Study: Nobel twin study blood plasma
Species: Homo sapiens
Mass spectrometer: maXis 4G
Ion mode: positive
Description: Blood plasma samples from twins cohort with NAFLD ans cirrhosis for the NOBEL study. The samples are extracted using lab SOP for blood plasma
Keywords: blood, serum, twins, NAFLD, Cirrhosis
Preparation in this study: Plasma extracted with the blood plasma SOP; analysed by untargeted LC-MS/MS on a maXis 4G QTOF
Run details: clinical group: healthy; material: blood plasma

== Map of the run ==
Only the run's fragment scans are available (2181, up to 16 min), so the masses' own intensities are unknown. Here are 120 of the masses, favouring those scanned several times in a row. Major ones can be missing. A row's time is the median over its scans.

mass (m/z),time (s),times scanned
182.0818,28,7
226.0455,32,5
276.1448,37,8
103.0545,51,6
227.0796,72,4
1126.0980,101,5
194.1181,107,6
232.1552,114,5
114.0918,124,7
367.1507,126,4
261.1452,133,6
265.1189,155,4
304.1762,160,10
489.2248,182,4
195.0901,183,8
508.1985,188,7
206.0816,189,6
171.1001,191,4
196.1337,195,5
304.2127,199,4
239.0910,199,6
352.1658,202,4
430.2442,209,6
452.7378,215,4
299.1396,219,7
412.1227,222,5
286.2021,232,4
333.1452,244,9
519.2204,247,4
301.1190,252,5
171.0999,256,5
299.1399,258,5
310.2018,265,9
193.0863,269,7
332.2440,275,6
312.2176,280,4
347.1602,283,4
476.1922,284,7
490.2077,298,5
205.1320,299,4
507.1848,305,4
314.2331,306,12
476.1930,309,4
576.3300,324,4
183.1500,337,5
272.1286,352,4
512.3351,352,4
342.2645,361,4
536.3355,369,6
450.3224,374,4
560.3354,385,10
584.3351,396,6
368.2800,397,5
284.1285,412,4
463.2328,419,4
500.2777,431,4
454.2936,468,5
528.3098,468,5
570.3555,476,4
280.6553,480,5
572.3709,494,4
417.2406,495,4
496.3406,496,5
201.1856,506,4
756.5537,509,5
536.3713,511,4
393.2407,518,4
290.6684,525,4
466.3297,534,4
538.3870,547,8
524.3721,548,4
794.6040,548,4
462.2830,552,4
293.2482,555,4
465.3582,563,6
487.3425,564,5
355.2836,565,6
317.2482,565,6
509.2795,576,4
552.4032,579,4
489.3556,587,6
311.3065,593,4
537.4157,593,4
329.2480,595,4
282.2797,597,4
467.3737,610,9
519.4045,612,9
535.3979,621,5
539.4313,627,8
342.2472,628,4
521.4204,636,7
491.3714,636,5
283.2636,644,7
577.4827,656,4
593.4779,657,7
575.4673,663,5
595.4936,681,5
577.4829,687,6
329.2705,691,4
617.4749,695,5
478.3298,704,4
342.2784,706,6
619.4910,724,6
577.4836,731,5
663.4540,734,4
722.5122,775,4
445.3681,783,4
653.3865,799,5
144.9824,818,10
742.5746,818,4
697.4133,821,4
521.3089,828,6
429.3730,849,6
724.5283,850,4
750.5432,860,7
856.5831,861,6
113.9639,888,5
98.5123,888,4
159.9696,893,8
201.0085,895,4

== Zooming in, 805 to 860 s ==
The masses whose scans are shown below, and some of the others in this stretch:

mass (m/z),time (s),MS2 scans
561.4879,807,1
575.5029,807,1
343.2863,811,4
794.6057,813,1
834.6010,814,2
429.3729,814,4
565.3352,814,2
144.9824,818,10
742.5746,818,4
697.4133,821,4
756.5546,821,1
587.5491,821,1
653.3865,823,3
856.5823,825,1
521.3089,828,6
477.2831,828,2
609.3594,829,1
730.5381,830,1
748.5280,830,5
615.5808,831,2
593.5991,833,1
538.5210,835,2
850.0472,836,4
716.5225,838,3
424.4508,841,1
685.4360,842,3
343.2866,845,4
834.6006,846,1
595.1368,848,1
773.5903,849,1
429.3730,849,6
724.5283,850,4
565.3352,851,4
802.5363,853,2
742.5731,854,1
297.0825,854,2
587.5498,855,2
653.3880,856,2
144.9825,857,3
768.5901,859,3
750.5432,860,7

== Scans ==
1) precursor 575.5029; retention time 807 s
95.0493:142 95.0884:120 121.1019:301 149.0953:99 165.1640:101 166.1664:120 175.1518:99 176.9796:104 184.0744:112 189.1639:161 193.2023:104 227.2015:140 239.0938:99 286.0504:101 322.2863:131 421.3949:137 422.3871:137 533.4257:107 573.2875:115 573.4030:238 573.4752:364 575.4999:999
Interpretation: Low-mass fragments fit 165.1640 C12H21+, 121.1019 C9H13+, 95.0493 C6H7O+.

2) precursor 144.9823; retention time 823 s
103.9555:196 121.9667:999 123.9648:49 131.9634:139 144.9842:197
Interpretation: Reads as inorganic or metal-containing ion.

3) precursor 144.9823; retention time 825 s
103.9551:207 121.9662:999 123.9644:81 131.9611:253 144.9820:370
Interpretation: Reads as inorganic or metal-containing ion.

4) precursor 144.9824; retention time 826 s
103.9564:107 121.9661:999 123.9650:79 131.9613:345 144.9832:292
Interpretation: Reads as inorganic or metal-containing ion.

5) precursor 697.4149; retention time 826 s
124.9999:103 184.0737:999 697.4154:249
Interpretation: Tentative formulas, best first: C35H62NaO12+ 0.40.

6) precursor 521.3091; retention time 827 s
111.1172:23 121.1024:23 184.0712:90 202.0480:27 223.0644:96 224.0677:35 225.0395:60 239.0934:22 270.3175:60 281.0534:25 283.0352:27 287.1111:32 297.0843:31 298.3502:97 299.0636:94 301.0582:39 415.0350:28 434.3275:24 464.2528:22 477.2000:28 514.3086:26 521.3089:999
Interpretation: Low-mass fragments fit 111.1172 C8H15+.

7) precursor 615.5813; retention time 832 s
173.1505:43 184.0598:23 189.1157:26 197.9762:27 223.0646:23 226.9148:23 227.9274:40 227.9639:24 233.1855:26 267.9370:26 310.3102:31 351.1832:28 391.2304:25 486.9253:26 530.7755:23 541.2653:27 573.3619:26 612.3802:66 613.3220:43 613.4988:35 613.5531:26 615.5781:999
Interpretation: Best ion formula, uncertain: C38H76N2NaO2+. This ion alone may not settle the call.

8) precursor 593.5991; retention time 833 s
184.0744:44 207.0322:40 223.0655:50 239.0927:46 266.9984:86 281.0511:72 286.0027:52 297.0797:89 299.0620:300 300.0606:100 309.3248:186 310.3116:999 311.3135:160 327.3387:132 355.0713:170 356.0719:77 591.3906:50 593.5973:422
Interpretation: Tentatively CCCCCCCCCCCCCCCCCC(=O)NCCNC(=O)CCCCCCCCCCCCCCCCC or a related isomer (C38H76N2O2, [M+H]+). Likely class: Fatty Acyls.
Peaks: 310.3116: C20H40NO+ | 327.3387: C20H43N2O+ | 593.5973: C38H77N2O2+ (precursor)

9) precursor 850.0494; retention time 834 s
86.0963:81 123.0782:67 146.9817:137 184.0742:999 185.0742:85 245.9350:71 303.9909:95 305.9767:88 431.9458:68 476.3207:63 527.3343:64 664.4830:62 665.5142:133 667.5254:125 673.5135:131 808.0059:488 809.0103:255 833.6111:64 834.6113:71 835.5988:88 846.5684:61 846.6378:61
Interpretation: Mass differences fit C3H6 to 808.0059. Low-mass fragments fit 86.0963 C5H12N+.

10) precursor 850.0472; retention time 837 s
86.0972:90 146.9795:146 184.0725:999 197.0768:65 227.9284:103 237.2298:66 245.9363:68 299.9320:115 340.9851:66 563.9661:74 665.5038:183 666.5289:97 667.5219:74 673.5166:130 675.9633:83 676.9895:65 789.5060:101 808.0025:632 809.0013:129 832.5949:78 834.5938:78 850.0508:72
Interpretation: Mass differences fit C3H6 to 808.0025. Low-mass fragments fit 86.0972 C5H12N+.

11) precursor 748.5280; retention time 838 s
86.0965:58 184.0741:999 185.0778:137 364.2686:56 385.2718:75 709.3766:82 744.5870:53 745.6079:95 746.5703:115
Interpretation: Best ion formula, uncertain: C43H75NO7P+.
Peaks: 86.0965: C5H12N+ | 184.0741: C5H15NO4P+ | 385.2718: C18H42O6P+

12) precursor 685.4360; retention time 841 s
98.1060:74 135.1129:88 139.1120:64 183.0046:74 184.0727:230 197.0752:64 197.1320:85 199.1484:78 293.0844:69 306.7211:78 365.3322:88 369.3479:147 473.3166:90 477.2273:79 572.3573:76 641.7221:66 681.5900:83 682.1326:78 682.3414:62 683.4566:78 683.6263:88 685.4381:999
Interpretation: Low-mass fragments fit 139.1120 C9H15O+, 135.1129 C5H15N2O2+.

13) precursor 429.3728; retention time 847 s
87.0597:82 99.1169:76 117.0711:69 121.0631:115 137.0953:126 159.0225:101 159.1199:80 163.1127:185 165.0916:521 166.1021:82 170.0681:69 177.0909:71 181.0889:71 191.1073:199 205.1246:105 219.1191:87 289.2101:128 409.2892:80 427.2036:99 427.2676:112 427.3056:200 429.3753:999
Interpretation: Composition C29H49O2+; not identified further.

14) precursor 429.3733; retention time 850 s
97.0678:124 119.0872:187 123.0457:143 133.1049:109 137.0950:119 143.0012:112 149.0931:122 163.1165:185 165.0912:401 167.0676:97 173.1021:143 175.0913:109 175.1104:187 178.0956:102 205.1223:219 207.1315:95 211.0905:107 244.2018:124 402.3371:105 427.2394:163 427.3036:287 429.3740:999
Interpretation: Best ion formula, uncertain: C29H49O2+.

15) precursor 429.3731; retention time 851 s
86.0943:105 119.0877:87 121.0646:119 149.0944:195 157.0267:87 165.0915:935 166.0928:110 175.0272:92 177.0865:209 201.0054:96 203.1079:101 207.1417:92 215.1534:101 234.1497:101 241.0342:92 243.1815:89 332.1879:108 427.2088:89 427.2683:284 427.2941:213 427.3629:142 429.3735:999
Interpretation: Composition C29H49O2+; not identified further.

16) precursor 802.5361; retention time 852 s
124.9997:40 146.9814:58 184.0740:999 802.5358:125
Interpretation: Best ion formula, uncertain: C44H78NNaO8P+. Likely class: Glycerophospholipids.
Peaks: 146.9814: C2H5NaO4P+ | 802.5358: C44H78NNaO8P+ (precursor)

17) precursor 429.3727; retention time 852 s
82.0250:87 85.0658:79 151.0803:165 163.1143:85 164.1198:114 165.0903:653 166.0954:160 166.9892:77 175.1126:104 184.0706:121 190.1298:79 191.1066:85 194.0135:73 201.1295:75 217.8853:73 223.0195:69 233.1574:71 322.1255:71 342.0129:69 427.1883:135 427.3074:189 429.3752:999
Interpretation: Best ion formula, uncertain: C29H49O2+.

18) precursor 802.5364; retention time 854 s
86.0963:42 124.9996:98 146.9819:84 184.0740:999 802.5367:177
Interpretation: Best ion formula, uncertain: C44H78NNaO8P+. Likely class: Glycerophospholipids.
Peaks: 86.0963: C5H12N+ | 146.9819: C2H5NaO4P+ | 802.5367: C44H78NNaO8P+ (precursor)

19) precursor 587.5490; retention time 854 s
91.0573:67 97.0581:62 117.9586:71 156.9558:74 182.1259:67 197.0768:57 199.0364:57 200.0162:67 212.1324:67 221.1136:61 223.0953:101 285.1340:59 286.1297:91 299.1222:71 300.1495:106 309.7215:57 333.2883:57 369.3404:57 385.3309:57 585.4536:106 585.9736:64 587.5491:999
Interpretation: Best ion formula, uncertain: C36H72N2NaO2+. This ion alone may not settle the call.

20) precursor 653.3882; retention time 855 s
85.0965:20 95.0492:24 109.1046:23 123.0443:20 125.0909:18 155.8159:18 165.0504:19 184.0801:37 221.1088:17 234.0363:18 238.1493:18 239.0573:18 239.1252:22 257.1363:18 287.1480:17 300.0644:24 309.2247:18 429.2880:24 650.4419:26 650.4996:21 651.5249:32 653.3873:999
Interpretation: Reads as siloxane background ion. A better scan would help confirm this.

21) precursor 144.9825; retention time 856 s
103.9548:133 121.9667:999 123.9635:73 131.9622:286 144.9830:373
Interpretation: Reads as inorganic or metal-containing ion.

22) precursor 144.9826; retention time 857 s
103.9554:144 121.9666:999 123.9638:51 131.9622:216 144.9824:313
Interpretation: Reads as inorganic or metal-containing ion. A better scan would help confirm this.

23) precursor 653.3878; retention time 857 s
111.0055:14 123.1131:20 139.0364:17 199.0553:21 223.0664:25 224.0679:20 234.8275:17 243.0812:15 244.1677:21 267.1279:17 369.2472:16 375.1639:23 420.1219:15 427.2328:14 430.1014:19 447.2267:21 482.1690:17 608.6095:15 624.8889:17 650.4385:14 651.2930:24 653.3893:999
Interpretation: Reads as siloxane background ion. A better scan would help confirm this.

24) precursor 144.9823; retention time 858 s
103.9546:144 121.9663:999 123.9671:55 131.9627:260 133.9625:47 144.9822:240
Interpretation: Reads as inorganic or metal-containing ion.

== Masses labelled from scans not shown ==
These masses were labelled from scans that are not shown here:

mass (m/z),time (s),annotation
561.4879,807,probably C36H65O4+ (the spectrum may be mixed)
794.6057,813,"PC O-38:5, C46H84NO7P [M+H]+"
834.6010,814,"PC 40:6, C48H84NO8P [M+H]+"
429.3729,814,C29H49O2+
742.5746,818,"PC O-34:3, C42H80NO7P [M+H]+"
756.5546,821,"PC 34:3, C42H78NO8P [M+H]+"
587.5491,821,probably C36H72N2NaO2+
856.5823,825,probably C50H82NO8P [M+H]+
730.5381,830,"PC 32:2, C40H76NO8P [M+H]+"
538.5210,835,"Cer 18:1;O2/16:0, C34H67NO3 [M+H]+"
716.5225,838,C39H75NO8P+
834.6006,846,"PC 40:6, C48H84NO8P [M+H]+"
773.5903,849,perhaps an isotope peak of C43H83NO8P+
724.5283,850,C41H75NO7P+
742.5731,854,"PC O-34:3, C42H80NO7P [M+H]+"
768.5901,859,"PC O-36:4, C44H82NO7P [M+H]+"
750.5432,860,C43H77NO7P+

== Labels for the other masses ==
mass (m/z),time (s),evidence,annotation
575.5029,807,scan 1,unknown
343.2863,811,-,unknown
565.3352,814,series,"likely a PEG-type polymer or detergent, one of a series 44.026 Da apart in neutral mass"
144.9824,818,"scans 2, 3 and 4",probably an inorganic or metal-containing ion
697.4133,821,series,"likely a PEG-type polymer or detergent, one of a series 44.026 Da apart in neutral mass"
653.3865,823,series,"likely a PEG-type polymer or detergent, one of a series 44.026 Da apart in neutral mass"
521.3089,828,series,"likely a PEG-type polymer or detergent, one of a series 44.026 Da apart in neutral mass"
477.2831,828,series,"likely a PEG-type polymer or detergent, one of a series 44.026 Da apart in neutral mass"
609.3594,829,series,"likely a PEG-type polymer or detergent, one of a series 44.026 Da apart in neutral mass"
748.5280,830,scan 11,tentatively C43H75NO7P+
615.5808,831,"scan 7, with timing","probably [M+Na]+ of the molecule that gives 593.5991 (C38H76N2O2), usually a lab contaminant"
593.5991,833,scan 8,"tentatively CCCCCCCCCCCCCCCCCC(=O)NCCNC(=O)CCCCCCCCCCCCCCCCC or an isomer, C38H76N2O2 [M+H]+, usually a lab contaminant"
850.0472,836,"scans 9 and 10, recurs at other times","unknown (perhaps background, or a peak's tail)"
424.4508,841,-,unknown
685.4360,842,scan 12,unknown
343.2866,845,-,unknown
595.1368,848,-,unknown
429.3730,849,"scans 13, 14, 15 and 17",probably C29H49O2+
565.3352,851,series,"likely a PEG-type polymer or detergent, one of a series 44.026 Da apart in neutral mass"
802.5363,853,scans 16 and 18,tentatively C44H78NNaO8P+
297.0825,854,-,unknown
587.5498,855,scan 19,tentatively C36H72N2NaO2+
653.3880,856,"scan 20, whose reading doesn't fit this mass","likely a PEG-type polymer or detergent, one of a series 44.026 Da apart in neutral mass"
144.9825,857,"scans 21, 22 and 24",probably an inorganic or metal-containing ion

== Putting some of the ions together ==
- At 833 s, 2 masses probably come from one molecule, tentatively CCCCCCCCCCCCCCCCCC(=O)NCCNC(=O)CCCCCCCCCCCCCCCCC or an isomer (C38H76N2O2), usually a lab contaminant: 593.5991 [M+H]+ and 615.5808 [M+Na]+.